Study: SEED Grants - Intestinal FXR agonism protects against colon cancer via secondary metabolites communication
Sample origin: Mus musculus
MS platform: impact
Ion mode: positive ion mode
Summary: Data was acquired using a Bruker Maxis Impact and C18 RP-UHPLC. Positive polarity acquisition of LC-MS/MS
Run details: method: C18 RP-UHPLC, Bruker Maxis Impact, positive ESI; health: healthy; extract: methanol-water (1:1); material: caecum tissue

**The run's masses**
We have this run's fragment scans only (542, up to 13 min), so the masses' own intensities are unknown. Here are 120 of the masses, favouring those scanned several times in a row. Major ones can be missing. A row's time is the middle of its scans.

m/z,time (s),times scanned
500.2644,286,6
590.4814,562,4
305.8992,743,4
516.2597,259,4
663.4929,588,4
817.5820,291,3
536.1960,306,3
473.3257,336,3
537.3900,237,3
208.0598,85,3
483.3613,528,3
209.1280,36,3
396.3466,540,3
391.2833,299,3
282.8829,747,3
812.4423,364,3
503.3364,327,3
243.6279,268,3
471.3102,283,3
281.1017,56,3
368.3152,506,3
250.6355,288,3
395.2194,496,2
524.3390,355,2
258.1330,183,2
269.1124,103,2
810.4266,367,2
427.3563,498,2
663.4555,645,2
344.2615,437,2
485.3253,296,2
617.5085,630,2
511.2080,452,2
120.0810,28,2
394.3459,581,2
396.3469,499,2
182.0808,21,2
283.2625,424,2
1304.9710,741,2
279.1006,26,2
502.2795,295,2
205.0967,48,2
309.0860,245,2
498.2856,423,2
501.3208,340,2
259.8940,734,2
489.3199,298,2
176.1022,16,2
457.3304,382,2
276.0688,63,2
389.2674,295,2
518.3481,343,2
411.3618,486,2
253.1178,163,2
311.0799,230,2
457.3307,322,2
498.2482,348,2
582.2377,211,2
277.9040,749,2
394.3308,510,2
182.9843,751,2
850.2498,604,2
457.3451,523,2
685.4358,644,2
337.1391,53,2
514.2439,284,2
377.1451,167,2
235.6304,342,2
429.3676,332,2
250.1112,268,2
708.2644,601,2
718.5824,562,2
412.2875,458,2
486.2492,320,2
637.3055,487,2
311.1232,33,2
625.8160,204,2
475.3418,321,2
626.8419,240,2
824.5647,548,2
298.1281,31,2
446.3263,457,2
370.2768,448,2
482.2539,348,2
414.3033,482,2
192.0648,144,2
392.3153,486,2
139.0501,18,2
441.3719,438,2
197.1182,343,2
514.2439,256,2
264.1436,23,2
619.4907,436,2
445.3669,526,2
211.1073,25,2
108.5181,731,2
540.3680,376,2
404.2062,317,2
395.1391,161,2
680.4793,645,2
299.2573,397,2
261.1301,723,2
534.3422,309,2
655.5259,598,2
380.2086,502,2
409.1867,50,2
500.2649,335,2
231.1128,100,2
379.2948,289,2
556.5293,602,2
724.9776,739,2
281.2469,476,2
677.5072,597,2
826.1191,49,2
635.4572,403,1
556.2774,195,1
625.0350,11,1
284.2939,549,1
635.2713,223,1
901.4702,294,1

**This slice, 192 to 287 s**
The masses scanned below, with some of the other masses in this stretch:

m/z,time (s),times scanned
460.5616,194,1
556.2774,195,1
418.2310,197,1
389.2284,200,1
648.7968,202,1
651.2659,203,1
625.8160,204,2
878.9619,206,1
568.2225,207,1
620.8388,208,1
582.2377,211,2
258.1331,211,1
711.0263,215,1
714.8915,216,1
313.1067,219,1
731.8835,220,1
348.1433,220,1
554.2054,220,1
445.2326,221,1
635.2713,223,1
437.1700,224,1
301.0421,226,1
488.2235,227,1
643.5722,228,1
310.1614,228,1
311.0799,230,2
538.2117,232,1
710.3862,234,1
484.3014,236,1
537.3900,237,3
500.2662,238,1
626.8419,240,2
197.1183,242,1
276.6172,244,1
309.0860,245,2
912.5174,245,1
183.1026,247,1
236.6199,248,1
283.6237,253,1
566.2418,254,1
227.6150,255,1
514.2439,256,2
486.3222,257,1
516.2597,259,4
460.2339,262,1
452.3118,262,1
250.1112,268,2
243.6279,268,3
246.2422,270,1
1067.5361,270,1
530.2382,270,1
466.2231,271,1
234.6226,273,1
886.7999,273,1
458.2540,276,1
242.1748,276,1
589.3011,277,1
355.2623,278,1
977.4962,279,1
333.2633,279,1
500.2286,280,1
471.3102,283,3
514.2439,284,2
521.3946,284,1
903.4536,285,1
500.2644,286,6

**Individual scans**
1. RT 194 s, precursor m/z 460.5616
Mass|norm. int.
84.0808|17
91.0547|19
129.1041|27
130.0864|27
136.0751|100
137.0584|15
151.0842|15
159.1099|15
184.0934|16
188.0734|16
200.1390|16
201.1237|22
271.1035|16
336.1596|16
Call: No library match. Formula: undetermined. By mass alone: 130.0864 C6H12NO2+, 91.0547 C7H7+, 84.0808 C5H10N+.

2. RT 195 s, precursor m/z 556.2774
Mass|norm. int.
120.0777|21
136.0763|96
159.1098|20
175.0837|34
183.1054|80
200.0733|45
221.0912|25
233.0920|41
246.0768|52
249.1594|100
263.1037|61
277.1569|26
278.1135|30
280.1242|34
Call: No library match. Formula: undetermined. By mass alone: 136.0763 C8H10NO+.

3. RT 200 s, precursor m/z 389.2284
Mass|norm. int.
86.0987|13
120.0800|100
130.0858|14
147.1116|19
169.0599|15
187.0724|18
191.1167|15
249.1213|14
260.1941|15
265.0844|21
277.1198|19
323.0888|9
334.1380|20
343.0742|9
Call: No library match. Formula: undetermined. By mass alone: 169.0599 C7H9N2O3+, 120.0800 C8H10N+.

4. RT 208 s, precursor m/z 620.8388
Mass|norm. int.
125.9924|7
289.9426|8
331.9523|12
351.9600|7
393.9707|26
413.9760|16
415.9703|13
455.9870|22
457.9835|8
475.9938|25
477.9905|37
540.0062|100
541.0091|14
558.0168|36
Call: Reads as inorganic or metal-containing ion.

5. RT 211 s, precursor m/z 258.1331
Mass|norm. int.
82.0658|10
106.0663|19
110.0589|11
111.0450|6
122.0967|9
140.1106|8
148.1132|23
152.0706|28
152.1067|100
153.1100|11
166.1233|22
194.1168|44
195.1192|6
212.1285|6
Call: Composition C12H20NO5+; not identified further. This scan alone may not settle the call.
Peak assignments: 82.0658 = C5H8N+; 110.0589 = C6H8NO+; 122.0967 = C8H12N+; 152.0706 = C8H10NO2+; 152.1067 = C9H14NO+; 166.1233 = C10H16NO+; 194.1168 = C11H16NO2+; 212.1285 = C11H18NO3+

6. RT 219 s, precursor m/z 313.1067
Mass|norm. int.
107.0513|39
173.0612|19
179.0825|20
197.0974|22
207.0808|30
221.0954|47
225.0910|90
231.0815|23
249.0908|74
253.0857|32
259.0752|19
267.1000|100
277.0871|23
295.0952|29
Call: Likely formula C18H16O5 ([M+H]+, ion C18H17O5+).
Peak assignments: 207.0808 = C15H11O+; 221.0954 = C16H13O+; 225.0910 = C15H13O2+; 249.0908 = C17H13O2+; 253.0857 = C16H13O3+; 259.0752 = C18H11O2+; 267.1000 = C17H15O3+; 295.0952 = C18H15O4+

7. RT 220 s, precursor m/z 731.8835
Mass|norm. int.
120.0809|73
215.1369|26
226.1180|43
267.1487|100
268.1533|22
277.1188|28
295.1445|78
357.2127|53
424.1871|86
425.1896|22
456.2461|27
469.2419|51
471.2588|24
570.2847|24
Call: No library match. Formula: undetermined. By mass alone: 120.0809 C8H10N+.

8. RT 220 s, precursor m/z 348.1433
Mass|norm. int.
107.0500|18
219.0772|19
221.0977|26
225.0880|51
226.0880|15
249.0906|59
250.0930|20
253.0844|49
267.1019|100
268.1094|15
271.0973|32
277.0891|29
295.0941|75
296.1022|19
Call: Composition C18H22NO6+; not identified further. This scan alone may not settle the call.

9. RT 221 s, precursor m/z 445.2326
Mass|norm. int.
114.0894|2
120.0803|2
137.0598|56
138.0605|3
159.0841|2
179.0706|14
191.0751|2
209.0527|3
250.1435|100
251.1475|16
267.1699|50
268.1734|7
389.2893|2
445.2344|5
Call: [M+H]+ of C24H32N2O6; best candidate, uncertain: JBIR-94, COc1cc(CCC(=O)NCCCCNC(=O)CCc2ccc(O)c(OC)c2)ccc1O. Likely class: Phenols.
Peak assignments: 137.0598 = C8H9O2+; 179.0706 = C10H11O3+; 250.1435 = C14H20NO3+; 267.1699 = C14H23N2O3+; 445.2344 = C24H33N2O6+ precursor
Ranked candidates for C24H32N2O6 [M+H]+: 64% JBIR-94, COc1cc(CCC(=O)NCCCCNC(=O)CCc2ccc(O)c(OC)c2)ccc1O; 36% something else

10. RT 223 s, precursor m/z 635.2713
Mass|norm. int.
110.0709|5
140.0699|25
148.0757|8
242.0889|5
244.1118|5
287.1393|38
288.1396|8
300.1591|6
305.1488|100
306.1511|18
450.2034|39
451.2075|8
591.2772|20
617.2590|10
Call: Likely formula C33H38N4O9 ([M+H]+, ion C33H39N4O9+). Likely class: Tetrapyrroles and derivatives.
Peak assignments: 110.0709 = C5H8N3+; 140.0699 = C7H10NO2+; 148.0757 = C9H10NO+; 244.1118 = C18H14N+; 287.1393 = C16H19N2O3+; 288.1396 = C8H22N3O8+; 300.1591 = C18H22NO3+; 305.1488 = C16H21N2O4+; 617.2590 = C33H37N4O8+

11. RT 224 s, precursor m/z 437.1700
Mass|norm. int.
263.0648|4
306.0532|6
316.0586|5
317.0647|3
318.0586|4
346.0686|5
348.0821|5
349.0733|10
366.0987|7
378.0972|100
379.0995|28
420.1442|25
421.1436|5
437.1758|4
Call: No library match. Formula candidates: C24H25N2O6+ 0.89. If C24H25N2O6+: assigned ions: 420.1442 C24H22NO6+, 378.0972 C21H16NO6+, 263.0648 C12H11N2O5+. Mass differences fit NH3 to 420.1442, C3H9N to 378.0972.

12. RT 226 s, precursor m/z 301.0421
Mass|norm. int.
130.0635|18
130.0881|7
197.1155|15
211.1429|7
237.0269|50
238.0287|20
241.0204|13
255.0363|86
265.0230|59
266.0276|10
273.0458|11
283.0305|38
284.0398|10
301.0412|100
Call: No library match. Formula: undetermined. Mass differences fit H2O to 283.0305, CH2O2 to 255.0363, C2H4O2 to 241.0204, CH2O2 + H2O to 237.0269.

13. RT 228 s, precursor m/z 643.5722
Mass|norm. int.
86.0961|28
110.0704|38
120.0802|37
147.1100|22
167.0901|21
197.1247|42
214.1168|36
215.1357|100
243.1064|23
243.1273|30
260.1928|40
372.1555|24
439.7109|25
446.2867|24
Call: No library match. Formula: undetermined. By mass alone: 120.0802 C8H10N+, 110.0704 C5H8N3+, 86.0961 C5H12N+.

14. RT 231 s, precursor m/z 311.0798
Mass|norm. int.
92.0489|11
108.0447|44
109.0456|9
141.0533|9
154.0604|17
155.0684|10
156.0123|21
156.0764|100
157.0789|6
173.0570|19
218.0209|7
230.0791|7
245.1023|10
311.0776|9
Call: [M+H]+ of C12H14N4O4S, probably Sulfadimethoxine, COc1cc(NS(=O)(=O)c2ccc(N)cc2)nc(OC)n1. Likely class: Benzene and substituted derivatives.
Peak assignments: 92.0489 = C6H6N+ (piece *c1ccc(N)cc1); 108.0447 = C6H6NO+; 154.0604 = C6H8N3O2+ (piece *Nc1cc(OC)nc(OC)n1); 155.0684 = C6H9N3O2+•; 156.0764 = C6H10N3O2+ (piece *Nc1cc(OC)nc(OC)n1); 245.1023 = C12H13N4O2+; 311.0776 = C12H15N4O4S+ precursor
Ranked candidates for C12H14N4O4S [M+H]+: 76% Sulfadimethoxine, COc1cc(NS(=O)(=O)c2ccc(N)cc2)nc(OC)n1; 9% sulphamoprine, COc1cc(OC)nc(NS(=O)(=O)c2ccc(N)cc2)n1; 5% Sulfadoxine, COc1ncnc(NS(=O)(=O)c2ccc(N)cc2)c1OC; 10% something else

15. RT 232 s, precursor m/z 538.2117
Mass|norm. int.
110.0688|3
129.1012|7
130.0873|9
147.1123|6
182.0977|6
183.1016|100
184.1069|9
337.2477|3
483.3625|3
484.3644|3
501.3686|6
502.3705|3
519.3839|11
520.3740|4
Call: Best ion formula, uncertain: C22H36NO14+. This scan alone may not settle the call.
Peak assignments: 183.1016 = C10H15O3+

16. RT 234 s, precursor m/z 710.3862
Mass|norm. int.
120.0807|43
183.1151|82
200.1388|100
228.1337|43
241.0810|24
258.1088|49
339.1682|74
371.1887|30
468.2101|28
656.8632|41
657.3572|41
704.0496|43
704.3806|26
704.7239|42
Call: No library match. Formula: undetermined. By mass alone: 120.0807 C8H10N+.

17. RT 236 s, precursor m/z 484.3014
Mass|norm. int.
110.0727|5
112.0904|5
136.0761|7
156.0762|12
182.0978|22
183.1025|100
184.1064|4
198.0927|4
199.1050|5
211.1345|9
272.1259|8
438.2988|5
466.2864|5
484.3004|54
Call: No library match. Formula: undetermined. By mass alone: 156.0762 C6H10N3O2+, 136.0761 C8H10NO+.

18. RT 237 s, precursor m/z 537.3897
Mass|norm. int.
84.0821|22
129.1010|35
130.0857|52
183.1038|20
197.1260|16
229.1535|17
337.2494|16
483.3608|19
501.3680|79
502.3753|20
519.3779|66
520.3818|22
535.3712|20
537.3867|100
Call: Likely formula C30H52N2O6 ([M+H]+, ion C30H53N2O6+). Likely class: Steroids and steroid derivatives.
Peak assignments: 130.0857 = C6H12NO2+; 183.1038 = C13H13N+•; 229.1535 = C11H21N2O3+; 337.2494 = C19H33N2O3+; 501.3680 = C30H49N2O4+; 502.3753 = C30H50N2O4+•; 519.3779 = C30H51N2O5+; 537.3867 = C30H53N2O6+ precursor
Ranked candidates for C30H52N2O6 [M+H]+: 4% CC(CCC(=O)NCCCCC(N)C(=O)O)C1CCC2C3C(O)C(O)C4CC(O)CCC4(C)C3CCC12C (in silico); 3% Lys-CA, CC(CCC(=O)NC(CCCCN)C(=O)O)C1CCC2C3C(O)CC4CC(O)CCC4(C)C3CC(O)C12C; 3% Lys-bMCA, CC(CCC(=O)NC(CCCCN)C(=O)O)C1CCC2C3C(O)C(O)C4CC(O)CCC4(C)C3CCC12C (in silico); 90% something else

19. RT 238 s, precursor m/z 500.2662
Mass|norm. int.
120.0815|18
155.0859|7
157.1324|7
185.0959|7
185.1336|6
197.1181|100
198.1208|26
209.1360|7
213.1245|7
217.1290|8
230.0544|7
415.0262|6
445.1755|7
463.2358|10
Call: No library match. Formula: undetermined. By mass alone: 155.0859 C12H11+.

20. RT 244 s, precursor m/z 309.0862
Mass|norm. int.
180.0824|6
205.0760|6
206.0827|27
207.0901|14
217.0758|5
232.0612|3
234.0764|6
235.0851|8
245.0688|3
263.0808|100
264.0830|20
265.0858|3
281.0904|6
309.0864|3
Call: [M+H]+ of C17H12N2O4, probably Flazin, O=C(O)c1cc2c([nH]c3ccccc32)c(-c2ccc(CO)o2)n1. Likely class: Harmala alkaloids.
Peak assignments: 205.0760 = C14H9N2+; 206.0827 = C14H10N2+•; 217.0758 = C15H9N2+; 263.0808 = C16H11N2O2+; 309.0864 = C17H13N2O4+ precursor
Ranked candidates for C17H12N2O4 [M+H]+: 81% Flazin, O=C(O)c1cc2c([nH]c3ccccc32)c(-c2ccc(CO)o2)n1; 19% something else

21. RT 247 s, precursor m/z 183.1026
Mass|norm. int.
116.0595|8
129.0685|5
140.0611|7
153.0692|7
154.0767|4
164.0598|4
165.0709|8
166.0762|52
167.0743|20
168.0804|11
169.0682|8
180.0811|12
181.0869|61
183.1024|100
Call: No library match. Formula: undetermined. Mass differences fit NH3 to 166.0762.

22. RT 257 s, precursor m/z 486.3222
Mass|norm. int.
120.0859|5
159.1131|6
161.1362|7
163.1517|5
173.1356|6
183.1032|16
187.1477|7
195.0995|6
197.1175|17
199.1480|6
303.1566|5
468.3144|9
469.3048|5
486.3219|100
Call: Best ion formula, uncertain: C29H44NO5+. This scan alone may not settle the call.

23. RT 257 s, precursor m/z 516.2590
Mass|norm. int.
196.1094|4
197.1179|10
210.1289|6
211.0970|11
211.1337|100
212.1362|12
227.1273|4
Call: Best ion formula, uncertain: C28H38NO8+. This scan alone may not settle the call.

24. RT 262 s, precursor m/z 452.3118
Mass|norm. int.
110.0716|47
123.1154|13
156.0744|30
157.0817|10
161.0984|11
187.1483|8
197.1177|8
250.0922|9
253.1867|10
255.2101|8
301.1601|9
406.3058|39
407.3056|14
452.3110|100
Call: Composition C24H42N3O5+; not identified further. This scan alone may not settle the call.

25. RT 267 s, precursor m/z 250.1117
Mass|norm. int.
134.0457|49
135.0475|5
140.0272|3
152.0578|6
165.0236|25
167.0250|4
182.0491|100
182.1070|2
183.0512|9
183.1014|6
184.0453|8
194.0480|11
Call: Likely formula C11H15N5S ([M+H]+, ion C11H16N5S+). This scan alone may not settle the call.
Peak assignments: 134.0457 = C5H4N5+; 165.0236 = C6H5N4S+; 182.0491 = C6H8N5S+
Ranked candidates for C11H15N5S [M+H]+: 13% N-(3-methylbut-2-enyl)-2-methylsulfanyl-7H-purin-6-amine, CSc1nc(NCC=C(C)C)c2[nH]cnc2n1; 87% something else

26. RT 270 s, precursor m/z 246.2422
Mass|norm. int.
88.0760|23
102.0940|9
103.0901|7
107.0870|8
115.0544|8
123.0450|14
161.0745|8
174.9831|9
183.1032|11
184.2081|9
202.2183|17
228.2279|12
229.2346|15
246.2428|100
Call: Composition C14H32NO2+; not identified further.

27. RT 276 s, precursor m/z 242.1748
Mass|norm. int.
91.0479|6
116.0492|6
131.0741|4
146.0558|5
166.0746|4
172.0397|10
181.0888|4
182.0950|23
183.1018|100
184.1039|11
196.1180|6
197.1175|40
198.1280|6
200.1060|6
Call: Best ion formula, uncertain: C13H24NO3+. This scan alone may not settle the call.
Peak assignments: 116.0492 = C8H6N+; 183.1018 = C10H15O3+; 197.1175 = C11H17O3+

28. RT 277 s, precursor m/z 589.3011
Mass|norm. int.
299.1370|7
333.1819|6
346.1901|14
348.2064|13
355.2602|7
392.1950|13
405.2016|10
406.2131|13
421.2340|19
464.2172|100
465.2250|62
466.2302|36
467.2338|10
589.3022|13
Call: Likely formula C33H40N4O6 ([M+H]+, ion C33H41N4O6+). Likely class: Tetrapyrroles and derivatives.
Peak assignments: 333.1819 = C18H25N2O4+; 346.1901 = C22H24N3O+; 348.2064 = C22H26N3O+; 392.1950 = C23H26N3O3+; 405.2016 = C21H29N2O6+; 406.2131 = C24H28N3O3+; 421.2340 = C22H33N2O6+; 464.2172 = C26H30N3O5+; 589.3022 = C33H41N4O6+ precursor
Ranked candidates for C33H40N4O6 [M+H]+: 13% CC=C1C(=CC2=NC(=Cc3[nH]c(CC4NC(=O)C(CC)=C4C)c(C)c3CCC(=O)O)C(CCC(=O)O)=C2C)NC(=O)C1C (in silico); 87% something else

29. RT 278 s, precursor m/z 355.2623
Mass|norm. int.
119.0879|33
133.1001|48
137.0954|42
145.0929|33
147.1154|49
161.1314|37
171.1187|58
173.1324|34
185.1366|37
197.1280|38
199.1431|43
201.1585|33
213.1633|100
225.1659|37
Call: Composition C24H35O2+; not identified further.

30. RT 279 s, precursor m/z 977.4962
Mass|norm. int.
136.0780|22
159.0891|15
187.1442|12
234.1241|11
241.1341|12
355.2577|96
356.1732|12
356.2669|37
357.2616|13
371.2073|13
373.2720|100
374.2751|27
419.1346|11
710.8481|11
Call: Best ion formula, uncertain: C48H81O16S2+. Some main peaks are unassigned, so the spectrum may be mixed.

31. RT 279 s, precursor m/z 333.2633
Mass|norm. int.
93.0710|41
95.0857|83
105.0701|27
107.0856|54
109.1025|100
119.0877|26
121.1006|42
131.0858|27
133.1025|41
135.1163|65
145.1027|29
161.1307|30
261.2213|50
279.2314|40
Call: Likely formula C18H36O5 ([M+H]+, ion C18H37O5+). Likely class: Fatty Acyls.
Peak assignments: 95.0857 = C7H11+; 105.0701 = C8H9+; 107.0856 = C8H11+; 121.1006 = C9H13+; 131.0858 = C10H11+; 135.1163 = C10H15+; 261.2213 = C18H29O+; 279.2314 = C18H31O2+

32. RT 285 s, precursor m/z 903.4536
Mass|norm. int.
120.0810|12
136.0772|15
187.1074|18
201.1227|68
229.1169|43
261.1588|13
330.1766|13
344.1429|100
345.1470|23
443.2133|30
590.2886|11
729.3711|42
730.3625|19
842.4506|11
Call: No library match. Formula: undetermined. By mass alone: 120.0810 C8H10N+.

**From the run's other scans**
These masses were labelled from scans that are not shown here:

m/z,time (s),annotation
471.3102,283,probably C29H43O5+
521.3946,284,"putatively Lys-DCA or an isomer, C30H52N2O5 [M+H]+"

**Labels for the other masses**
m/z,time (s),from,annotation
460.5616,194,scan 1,unassigned
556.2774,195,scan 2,unassigned
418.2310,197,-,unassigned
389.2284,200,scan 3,unassigned
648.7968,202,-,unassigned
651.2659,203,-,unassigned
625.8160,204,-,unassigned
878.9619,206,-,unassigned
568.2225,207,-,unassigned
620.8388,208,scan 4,probably an inorganic or metal-containing ion
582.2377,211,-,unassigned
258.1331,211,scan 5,probably C12H20NO5+
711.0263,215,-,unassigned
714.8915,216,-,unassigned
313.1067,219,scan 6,probably C18H16O5 [M+H]+
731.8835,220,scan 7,unassigned
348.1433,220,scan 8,probably C18H22NO6+
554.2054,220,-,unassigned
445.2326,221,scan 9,"tentatively JBIR-94, C24H32N2O6 [M+H]+"
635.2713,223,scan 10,probably C33H38N4O9 [M+H]+
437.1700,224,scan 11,unassigned
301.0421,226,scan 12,unassigned
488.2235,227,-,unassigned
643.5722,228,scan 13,unassigned
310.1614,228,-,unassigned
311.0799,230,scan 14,"likely Sulfadimethoxine, C12H14N4O4S [M+H]+, often an added standard"
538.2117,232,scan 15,tentatively C22H36NO14+
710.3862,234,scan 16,unassigned
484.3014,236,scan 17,unassigned
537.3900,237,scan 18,probably C30H52N2O6 [M+H]+
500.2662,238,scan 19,unassigned
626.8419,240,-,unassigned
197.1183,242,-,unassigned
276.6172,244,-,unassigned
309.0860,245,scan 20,"likely Flazin, C17H12N2O4 [M+H]+"
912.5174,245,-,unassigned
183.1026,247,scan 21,unassigned
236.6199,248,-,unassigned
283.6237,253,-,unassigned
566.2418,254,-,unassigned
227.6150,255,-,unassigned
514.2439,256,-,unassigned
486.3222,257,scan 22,tentatively C29H44NO5+
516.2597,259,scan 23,tentatively C28H38NO8+
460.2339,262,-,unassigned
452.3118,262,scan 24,probably C24H42N3O5+
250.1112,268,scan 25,probably C11H15N5S [M+H]+
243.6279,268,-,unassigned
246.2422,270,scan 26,probably C14H32NO2+
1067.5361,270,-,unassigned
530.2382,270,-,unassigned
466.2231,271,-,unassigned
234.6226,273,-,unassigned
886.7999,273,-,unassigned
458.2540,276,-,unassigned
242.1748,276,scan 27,tentatively C13H24NO3+
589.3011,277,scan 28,probably C33H40N4O6 [M+H]+
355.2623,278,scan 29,probably C24H35O2+
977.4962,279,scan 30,tentatively C48H81O16S2+ (the spectrum may be mixed)
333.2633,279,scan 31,probably C18H36O5 [M+H]+
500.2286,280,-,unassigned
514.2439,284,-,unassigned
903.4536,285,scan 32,unassigned
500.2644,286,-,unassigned